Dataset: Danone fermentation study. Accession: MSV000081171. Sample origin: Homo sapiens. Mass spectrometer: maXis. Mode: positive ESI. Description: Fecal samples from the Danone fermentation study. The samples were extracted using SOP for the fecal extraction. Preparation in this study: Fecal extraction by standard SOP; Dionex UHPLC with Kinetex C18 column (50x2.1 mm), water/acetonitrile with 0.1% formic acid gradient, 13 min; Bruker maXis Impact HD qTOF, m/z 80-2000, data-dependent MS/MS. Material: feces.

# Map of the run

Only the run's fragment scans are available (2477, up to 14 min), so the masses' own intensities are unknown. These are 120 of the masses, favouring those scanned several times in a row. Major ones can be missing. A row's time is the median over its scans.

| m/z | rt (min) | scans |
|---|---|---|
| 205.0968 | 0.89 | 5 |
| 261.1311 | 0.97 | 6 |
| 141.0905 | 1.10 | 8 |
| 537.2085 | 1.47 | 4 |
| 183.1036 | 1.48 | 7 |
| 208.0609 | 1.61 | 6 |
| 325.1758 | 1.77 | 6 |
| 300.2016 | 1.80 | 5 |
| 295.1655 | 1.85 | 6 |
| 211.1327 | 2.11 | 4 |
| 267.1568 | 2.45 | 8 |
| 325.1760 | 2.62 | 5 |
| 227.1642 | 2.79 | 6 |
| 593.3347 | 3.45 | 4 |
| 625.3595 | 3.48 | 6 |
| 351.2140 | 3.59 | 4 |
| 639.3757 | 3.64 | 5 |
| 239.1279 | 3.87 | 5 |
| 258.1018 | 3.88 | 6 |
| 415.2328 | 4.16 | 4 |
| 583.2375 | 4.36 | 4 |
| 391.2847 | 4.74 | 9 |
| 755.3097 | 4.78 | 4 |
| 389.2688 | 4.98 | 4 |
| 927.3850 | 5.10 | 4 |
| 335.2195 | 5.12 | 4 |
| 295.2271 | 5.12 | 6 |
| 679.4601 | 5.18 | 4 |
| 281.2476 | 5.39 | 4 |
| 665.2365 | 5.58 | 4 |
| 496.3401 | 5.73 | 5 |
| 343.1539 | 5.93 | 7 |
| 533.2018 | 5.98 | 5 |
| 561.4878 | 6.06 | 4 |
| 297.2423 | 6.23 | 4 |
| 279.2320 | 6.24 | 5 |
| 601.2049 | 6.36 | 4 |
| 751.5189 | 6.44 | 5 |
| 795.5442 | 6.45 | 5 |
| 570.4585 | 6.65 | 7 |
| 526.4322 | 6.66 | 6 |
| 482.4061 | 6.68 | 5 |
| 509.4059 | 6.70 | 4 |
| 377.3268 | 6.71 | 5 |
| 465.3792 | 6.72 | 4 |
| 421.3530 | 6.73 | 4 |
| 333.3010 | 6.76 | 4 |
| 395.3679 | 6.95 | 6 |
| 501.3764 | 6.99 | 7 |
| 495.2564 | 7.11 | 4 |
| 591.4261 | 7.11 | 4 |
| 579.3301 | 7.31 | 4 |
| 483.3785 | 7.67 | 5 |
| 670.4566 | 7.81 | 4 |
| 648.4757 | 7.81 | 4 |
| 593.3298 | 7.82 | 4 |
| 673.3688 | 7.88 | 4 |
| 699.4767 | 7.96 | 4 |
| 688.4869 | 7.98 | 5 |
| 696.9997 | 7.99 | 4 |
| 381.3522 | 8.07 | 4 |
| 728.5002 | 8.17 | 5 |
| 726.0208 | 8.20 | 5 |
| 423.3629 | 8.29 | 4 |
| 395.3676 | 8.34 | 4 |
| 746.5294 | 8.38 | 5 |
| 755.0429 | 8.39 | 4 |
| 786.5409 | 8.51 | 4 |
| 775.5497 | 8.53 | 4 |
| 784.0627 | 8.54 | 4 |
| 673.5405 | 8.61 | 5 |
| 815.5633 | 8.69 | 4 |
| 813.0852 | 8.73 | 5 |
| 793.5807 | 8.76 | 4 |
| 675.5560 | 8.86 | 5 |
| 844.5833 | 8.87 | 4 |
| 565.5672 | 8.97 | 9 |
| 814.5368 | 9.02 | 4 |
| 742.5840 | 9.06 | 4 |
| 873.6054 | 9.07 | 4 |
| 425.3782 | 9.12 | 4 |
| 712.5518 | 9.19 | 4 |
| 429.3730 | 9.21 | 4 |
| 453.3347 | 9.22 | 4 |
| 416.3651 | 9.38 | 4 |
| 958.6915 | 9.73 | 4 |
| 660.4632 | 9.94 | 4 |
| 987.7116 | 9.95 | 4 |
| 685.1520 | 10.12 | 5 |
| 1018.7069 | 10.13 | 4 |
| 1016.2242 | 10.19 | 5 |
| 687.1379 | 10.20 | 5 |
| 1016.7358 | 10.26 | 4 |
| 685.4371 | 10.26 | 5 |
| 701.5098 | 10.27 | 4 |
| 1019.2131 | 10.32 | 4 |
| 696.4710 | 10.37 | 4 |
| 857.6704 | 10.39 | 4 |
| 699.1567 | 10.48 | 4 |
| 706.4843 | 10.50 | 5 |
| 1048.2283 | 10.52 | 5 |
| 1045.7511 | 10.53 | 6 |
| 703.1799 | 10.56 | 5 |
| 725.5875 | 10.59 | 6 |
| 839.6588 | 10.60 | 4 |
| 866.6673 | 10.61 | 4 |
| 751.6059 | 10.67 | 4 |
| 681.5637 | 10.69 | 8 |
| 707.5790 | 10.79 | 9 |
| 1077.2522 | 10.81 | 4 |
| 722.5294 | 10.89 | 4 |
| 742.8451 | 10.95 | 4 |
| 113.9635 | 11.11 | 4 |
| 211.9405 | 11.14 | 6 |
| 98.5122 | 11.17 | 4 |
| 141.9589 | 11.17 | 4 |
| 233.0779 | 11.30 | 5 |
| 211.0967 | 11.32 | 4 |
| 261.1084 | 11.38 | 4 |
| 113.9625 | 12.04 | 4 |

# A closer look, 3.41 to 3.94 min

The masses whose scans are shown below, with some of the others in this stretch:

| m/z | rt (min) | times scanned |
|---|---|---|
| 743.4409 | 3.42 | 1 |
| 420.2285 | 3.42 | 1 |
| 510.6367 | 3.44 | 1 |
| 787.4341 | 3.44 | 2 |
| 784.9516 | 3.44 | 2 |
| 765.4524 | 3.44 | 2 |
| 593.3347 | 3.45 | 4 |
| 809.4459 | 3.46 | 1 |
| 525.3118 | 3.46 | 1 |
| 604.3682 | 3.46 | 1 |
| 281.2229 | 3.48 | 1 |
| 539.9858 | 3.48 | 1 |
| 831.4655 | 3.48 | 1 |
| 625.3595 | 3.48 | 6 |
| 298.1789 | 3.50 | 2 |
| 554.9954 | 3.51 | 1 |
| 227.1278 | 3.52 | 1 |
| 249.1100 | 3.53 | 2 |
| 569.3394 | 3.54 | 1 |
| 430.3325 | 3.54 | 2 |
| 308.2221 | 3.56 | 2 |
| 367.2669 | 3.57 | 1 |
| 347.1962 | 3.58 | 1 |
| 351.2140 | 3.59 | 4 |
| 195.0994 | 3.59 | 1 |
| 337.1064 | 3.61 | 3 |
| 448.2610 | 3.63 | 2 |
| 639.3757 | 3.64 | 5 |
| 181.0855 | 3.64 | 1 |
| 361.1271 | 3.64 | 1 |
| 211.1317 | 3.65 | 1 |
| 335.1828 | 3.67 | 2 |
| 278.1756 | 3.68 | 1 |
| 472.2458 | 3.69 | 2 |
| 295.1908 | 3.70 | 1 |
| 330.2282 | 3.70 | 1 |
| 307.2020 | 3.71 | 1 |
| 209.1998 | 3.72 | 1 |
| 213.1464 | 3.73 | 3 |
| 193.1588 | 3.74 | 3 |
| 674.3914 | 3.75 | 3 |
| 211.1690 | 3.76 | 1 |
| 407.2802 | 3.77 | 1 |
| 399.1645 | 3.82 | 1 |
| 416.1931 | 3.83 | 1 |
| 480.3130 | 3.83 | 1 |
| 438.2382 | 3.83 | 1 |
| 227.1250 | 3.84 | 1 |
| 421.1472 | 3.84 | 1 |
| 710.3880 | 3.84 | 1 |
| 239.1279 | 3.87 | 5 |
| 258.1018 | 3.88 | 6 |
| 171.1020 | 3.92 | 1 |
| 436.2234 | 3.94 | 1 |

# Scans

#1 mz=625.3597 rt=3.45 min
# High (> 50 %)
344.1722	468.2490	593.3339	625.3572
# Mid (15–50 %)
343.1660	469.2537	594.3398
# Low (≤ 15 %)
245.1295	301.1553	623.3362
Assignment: Likely formula C34H48N4O7 ([M+H]+, ion C34H49N4O7+). This scan alone may not settle the call.
Peak formulas, by exact mass: 301.1553 C17H21N2O3+; 343.1660 C19H23N2O4+; 344.1722 C19H24N2O4+•; 468.2490 C26H34N3O5+; 593.3339 C33H45N4O6+; 625.3572 C34H49N4O7+ (precursor)

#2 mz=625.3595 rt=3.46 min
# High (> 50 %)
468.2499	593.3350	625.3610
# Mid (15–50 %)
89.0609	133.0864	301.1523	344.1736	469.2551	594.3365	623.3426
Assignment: Likely formula C34H48N4O7 ([M+H]+, ion C34H49N4O7+).
Peak formulas, by exact mass: 301.1523 C14H23NO6+•; 344.1736 C19H24N2O4+•; 468.2499 C26H34N3O5+; 593.3350 C33H45N4O6+; 625.3610 C34H49N4O7+ (precursor)

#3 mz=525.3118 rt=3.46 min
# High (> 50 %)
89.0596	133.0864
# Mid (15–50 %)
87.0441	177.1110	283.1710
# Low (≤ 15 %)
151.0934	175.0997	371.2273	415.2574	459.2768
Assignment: By mass alone: 133.0864 C6H13O3+, 89.0596 C4H9O2+, 87.0441 C4H7O2+. Possible markers: 133.0864 (polyethylene glycol unit), 89.0596 (polyethylene glycol unit).

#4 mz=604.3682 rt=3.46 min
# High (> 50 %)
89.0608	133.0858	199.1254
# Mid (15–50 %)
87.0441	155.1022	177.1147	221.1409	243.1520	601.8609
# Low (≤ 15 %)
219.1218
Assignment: The ion is C30H54NO11+. This scan alone may not settle the call.

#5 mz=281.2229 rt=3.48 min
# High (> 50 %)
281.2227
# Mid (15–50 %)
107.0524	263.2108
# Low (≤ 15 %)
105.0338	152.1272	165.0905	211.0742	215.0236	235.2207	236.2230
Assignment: Tentative composition C16H29N2O2+. This scan alone may not settle the call.

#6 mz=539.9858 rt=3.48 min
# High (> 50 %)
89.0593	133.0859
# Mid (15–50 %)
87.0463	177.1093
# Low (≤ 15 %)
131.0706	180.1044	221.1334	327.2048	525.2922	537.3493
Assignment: By mass alone: 133.0859 C6H13O3+, 131.0706 C6H11O3+, 89.0593 C4H9O2+. Possible markers: 133.0859 (polyethylene glycol unit), 89.0593 (polyethylene glycol unit).

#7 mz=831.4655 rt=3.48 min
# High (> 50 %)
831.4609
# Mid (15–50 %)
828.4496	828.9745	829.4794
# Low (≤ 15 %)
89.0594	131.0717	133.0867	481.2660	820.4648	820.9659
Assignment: By mass alone: 89.0594 C4H9O2+. Possible markers: 89.0594 (polyethylene glycol unit).

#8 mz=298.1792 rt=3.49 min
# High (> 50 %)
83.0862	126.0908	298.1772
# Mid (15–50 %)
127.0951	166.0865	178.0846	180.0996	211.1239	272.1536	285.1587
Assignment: By mass alone: 166.0865 C9H12NO2+.

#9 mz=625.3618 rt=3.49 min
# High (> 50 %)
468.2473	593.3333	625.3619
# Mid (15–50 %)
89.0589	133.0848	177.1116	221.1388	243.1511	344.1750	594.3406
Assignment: Likely formula C34H48N4O7 ([M+H]+, ion C34H49N4O7+). This scan alone may not settle the call.
Peak formulas, by exact mass: 344.1750 C22H22N3O+; 593.3333 C33H45N4O6+; 594.3406 C33H46N4O6+•; 625.3619 C34H49N4O7+ (precursor)

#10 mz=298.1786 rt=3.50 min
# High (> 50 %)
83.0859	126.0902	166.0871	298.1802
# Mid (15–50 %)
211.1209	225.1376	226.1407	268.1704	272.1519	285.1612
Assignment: By mass alone: 83.0859 C6H11+.

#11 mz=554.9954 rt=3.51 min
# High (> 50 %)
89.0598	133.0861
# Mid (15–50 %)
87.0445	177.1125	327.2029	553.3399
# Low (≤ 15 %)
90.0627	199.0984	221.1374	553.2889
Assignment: By mass alone: 133.0861 C6H13O3+, 89.0598 C4H9O2+, 87.0445 C4H7O2+. Possible markers: 133.0861 (polyethylene glycol unit), 89.0598 (polyethylene glycol unit).

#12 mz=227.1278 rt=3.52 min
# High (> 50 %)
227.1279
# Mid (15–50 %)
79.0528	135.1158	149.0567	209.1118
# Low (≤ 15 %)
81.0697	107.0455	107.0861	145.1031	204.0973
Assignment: Tentative composition C12H19O4+.

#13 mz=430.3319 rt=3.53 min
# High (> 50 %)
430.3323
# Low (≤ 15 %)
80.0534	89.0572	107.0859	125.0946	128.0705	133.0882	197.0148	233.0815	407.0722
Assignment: Tentative composition C27H44NO3+.

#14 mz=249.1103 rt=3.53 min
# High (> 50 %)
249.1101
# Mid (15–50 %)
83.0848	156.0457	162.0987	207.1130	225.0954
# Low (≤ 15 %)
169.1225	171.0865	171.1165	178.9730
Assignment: Tentative composition C12H18NaO4+. This scan alone may not settle the call.

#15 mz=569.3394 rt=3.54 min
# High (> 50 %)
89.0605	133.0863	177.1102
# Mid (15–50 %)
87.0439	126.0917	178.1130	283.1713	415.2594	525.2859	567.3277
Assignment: By mass alone: 133.0863 C6H13O3+, 126.0917 C7H12NO+, 87.0439 C4H7O2+. Possible markers: 133.0863 (polyethylene glycol unit).

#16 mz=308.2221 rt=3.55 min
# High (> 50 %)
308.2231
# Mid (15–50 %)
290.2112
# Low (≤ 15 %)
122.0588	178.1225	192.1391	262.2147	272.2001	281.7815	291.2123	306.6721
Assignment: Likely formula C18H29NO3 ([M+H]+, ion C18H30NO3+).
Peak formulas, by exact mass: 178.1225 C11H16NO+; 192.1391 C12H18NO+; 272.2001 C18H26NO+; 290.2112 C18H28NO2+; 308.2231 C18H30NO3+ (precursor)

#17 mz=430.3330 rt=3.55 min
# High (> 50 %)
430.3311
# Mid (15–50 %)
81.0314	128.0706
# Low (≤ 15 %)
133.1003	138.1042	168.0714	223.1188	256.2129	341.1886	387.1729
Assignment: Tentative composition C27H44NO3+. This scan alone may not settle the call.

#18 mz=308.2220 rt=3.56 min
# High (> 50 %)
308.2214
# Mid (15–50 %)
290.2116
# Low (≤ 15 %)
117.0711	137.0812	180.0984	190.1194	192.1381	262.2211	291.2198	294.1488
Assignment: Likely formula C18H29NO3 ([M+H]+, ion C18H30NO3+).
Peak formulas, by exact mass: 192.1381 C12H18NO+; 290.2116 C18H28NO2+; 291.2198 C18H29NO2+•; 308.2214 C18H30NO3+ (precursor)
Possible structures for C18H29NO3 [M+H]+ (probability): O=C(O)CC1(CN2CC3(CCCCC3)CC2=O)CCCCC1 0.39; 1-hydroxy-12-(5-hydroxy-6-methylpyridin-2-yl)dodecan-6-one, Cc1nc(CCCCCCC(=O)CCCCCO)ccc1O 0.04; something else 0.57

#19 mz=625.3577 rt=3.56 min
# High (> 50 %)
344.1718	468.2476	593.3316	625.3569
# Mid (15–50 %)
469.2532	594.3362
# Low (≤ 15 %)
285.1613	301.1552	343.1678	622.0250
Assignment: Likely formula C34H48N4O7 ([M+H]+, ion C34H49N4O7+).
Peak formulas, by exact mass: 301.1552 C17H21N2O3+; 344.1718 C19H24N2O4+•; 468.2476 C26H34N3O5+; 593.3316 C33H45N4O6+; 625.3569 C34H49N4O7+ (precursor)

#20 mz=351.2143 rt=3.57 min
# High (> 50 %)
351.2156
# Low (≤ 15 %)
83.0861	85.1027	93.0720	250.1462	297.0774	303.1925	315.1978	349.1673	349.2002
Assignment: Tentative composition C18H32NaO5+. This scan alone may not settle the call.

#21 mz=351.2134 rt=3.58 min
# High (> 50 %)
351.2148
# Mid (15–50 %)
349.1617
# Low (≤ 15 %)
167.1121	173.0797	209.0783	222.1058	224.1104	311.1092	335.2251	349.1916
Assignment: Tentative composition C18H32NaO5+. This scan alone may not settle the call.

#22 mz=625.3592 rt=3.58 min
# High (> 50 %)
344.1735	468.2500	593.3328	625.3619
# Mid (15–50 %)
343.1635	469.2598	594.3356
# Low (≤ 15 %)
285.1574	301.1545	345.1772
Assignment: Likely formula C34H48N4O7 ([M+H]+, ion C34H49N4O7+). This scan alone may not settle the call.
Peak formulas, by exact mass: 301.1545 C17H21N2O3+; 343.1635 C16H25NO7+•; 344.1735 C19H24N2O4+•; 468.2500 C26H34N3O5+; 469.2598 C28H37O6+; 593.3328 C33H45N4O6+; 625.3619 C34H49N4O7+ (precursor)

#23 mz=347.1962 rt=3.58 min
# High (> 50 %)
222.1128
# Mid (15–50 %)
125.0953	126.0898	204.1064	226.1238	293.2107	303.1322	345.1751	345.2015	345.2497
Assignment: Tentative composition C19H27N2O4+.

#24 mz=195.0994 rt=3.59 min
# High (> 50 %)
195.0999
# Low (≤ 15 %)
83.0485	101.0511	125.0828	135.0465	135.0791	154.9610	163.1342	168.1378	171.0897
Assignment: Tentative composition C9H16NaO3+. This scan alone may not settle the call.

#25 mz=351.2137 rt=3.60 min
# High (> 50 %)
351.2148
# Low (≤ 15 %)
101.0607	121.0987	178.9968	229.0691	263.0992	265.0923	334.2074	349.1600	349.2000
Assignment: Tentative composition C18H32NaO5+. This scan alone may not settle the call.

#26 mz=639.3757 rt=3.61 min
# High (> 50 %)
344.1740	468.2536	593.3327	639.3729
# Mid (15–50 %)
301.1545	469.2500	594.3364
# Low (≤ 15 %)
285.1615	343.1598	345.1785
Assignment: Likely formula C35H50N4O7 ([M+H]+, ion C35H51N4O7+).
Peak formulas, by exact mass: 301.1545 C17H21N2O3+; 343.1598 C14H23N4O6+; 344.1740 C19H24N2O4+•; 593.3327 C33H45N4O6+; 639.3729 C35H51N4O7+ (precursor)

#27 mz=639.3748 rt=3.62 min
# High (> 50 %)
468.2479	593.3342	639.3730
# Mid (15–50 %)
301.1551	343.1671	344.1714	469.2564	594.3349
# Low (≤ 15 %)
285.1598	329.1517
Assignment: Tentative composition C35H51N4O7+.
Peak formulas, by exact mass: 285.1598 C17H21N2O2+; 301.1551 C17H21N2O3+; 343.1671 C22H21N3O+•; 344.1714 C16H26NO7+; 468.2479 C26H34N3O5+; 469.2564 C26H35N3O5+•; 593.3342 C33H45N4O6+; 639.3730 C35H51N4O7+ (precursor)

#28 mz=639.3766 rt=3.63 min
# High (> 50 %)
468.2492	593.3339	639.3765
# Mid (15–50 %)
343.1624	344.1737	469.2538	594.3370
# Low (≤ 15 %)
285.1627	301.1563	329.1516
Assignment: Likely formula C35H50N4O7 ([M+H]+, ion C35H51N4O7+).
Peak formulas, by exact mass: 285.1627 C22H21+; 301.1563 C20H19N3+•; 329.1516 C21H19N3O+•; 344.1737 C19H24N2O4+•; 468.2492 C26H34N3O5+; 593.3339 C33H45N4O6+; 639.3765 C35H51N4O7+ (precursor)

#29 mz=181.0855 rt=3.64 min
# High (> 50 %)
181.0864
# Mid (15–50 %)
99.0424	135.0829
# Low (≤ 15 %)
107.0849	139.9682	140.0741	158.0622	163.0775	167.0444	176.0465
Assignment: Neutral losses: C2H2O3 to 107.0849.

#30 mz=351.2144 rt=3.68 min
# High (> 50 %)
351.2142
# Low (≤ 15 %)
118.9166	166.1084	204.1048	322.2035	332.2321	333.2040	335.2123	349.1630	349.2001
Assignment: Tentative composition C18H32NaO5+. This scan alone may not settle the call.

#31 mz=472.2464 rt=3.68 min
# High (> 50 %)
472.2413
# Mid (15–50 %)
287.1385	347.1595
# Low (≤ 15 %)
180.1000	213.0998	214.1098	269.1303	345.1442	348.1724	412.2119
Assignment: Tentative composition C25H34N3O6+. This scan alone may not settle the call.
Peak formulas, by exact mass: 213.0998 C10H15NO4+•; 214.1098 C13H14N2O+•; 287.1385 C16H19N2O3+; 345.1442 C18H21N2O5+; 347.1595 C18H23N2O5+; 348.1724 C23H24O3+•; 412.2119 C24H30NO5+; 472.2413 C25H34N3O6+ (precursor)

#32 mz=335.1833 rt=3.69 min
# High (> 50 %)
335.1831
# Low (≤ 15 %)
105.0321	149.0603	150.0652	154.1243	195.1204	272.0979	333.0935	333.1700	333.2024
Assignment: Tentative composition C17H28NaO5+. This ion alone may not settle the call.

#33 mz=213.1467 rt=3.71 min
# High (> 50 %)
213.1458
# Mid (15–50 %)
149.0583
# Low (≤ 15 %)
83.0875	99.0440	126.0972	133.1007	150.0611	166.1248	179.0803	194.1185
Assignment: By mass alone: 99.0440 C5H7O2+.

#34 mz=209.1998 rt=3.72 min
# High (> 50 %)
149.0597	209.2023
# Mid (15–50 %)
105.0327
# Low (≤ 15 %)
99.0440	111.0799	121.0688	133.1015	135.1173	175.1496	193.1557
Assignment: By mass alone: 135.1173 C10H15+.

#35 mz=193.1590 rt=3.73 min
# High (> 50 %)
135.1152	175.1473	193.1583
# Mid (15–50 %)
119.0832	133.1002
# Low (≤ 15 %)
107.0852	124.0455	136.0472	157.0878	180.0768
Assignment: The ion is C13H21O+. This scan alone may not settle the call.

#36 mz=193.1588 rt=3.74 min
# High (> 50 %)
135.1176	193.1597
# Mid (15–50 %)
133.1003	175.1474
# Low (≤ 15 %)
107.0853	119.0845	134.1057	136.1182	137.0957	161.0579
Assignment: Likely formula C13H20O ([M+H]+, ion C13H21O+). This scan alone may not settle the call.
Peak formulas, by exact mass: 107.0853 C8H11+; 119.0845 C9H11+; 133.1003 C10H13+; 135.1176 C10H15+; 137.0957 C9H13O+; 175.1474 C13H19+; 193.1597 C13H21O+ (precursor)
Possible structures for C13H20O [M+H]+ (probability): 1-(3-methyl-6-prop-1-en-2-ylcyclohex-2-en-1-yl)propan-2-one, C=C(C)C1CCC(C)=CC1CC(C)=O 0.08; CC(=O)CCC1=C(C)C=CCC1(C)C 0.07; something else 0.85

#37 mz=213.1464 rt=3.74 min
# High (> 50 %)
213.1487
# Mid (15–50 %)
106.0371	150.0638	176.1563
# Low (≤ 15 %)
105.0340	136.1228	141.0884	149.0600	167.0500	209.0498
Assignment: No annotation.

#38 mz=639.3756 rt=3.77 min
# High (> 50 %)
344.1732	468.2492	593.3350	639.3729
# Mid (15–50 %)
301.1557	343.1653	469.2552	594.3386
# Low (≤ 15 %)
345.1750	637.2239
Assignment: Likely formula C35H50N4O7 ([M+H]+, ion C35H51N4O7+).

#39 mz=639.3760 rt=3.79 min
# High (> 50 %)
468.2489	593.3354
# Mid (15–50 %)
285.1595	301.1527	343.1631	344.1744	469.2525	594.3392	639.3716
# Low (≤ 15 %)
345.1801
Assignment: Likely formula C35H50N4O7 ([M+H]+, ion C35H51N4O7+).
Peak formulas, by exact mass: 285.1595 C17H21N2O2+; 301.1527 C14H23NO6+•; 343.1631 C16H25NO7+•; 344.1744 C22H22N3O+; 468.2489 C26H34N3O5+; 639.3716 C35H51N4O7+ (precursor)

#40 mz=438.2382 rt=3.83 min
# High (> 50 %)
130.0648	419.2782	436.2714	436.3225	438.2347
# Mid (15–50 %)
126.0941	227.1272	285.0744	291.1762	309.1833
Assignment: Tentative composition C25H32N3O4+.

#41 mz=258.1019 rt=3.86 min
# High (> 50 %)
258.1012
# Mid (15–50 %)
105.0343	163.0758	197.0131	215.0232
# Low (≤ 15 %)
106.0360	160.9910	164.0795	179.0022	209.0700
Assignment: Reads as calcium adduct ion (CaC10H20NO4+).

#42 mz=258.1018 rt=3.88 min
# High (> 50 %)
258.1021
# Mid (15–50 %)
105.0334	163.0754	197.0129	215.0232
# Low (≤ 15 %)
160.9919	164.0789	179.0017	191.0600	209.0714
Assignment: Reads as calcium adduct ion (CaC10H20NO4+).

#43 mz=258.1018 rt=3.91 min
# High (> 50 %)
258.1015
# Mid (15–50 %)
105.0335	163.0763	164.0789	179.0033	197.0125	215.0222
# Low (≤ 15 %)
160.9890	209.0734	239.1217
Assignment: Reads as calcium adduct ion (CaC10H20NO4+).

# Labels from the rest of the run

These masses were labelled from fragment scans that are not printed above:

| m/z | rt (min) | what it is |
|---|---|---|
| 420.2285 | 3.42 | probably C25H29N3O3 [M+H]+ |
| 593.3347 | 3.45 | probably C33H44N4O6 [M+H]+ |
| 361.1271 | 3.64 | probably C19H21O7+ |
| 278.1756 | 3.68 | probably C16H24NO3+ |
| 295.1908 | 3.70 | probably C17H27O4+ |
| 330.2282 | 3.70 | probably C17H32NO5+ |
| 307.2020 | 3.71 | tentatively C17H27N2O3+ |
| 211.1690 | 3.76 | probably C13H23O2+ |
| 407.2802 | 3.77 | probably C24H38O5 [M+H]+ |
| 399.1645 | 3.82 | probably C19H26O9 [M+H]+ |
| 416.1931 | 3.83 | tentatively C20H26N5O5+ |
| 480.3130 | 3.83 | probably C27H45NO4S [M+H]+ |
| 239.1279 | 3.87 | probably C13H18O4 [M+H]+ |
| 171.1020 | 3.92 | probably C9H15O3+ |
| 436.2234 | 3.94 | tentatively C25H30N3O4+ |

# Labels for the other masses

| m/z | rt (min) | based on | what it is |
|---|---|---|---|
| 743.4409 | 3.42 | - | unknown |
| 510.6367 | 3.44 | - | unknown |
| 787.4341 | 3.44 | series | probably a PEG-type polymer or detergent, one of a series 44.026 Da apart in neutral mass |
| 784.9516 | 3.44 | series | probably a PEG-type polymer or detergent, one of a series 44.026 Da apart in neutral mass |
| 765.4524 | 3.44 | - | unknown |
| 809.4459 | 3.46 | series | probably a PEG-type polymer or detergent, one of a series 44.026 Da apart in neutral mass |
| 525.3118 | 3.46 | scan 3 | unknown |
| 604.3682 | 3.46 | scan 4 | probably C30H54NO11+ |
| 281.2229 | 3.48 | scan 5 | tentatively C16H29N2O2+ |
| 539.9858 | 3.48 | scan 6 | unknown |
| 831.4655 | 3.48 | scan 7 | unknown |
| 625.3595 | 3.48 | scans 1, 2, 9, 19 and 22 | probably C34H48N4O7 [M+H]+ |
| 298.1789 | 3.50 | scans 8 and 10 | unknown |
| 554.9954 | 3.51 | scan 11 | unknown |
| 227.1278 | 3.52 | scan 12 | tentatively C12H19O4+ |
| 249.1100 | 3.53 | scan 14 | tentatively C12H18NaO4+ |
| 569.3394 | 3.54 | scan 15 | unknown |
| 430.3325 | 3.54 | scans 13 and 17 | tentatively C27H44NO3+ |
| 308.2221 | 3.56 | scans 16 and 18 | probably C18H29NO3 [M+H]+ |
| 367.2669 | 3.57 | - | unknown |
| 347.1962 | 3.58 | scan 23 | tentatively C19H27N2O4+ |
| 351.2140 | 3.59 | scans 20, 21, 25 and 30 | tentatively C18H32NaO5+ |
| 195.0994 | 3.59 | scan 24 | tentatively C9H16NaO3+ |
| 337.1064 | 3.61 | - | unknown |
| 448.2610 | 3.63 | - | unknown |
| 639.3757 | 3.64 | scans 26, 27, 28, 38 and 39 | probably C35H50N4O7 [M+H]+ |
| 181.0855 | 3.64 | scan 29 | unknown |
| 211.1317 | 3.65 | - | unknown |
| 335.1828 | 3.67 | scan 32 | tentatively C17H28NaO5+ |
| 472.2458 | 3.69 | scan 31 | tentatively C25H34N3O6+ |
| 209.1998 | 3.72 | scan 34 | unknown |
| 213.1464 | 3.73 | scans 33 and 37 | unknown |
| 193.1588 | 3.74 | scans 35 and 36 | probably C13H20O [M+H]+ |
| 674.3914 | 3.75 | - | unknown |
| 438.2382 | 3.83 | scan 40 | tentatively C25H32N3O4+ |
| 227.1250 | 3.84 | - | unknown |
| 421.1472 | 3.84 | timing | probably [M+Na]+ of the molecule that gives 399.1645 (C19H26O9) |
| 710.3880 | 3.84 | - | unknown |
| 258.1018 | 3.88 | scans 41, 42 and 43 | probably a calcium adduct ion |

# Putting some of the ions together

- At 3.82 min, 2 masses probably come from one molecule, C19H26O9: 399.1645 [M+H]+ and 421.1472 [M+Na]+.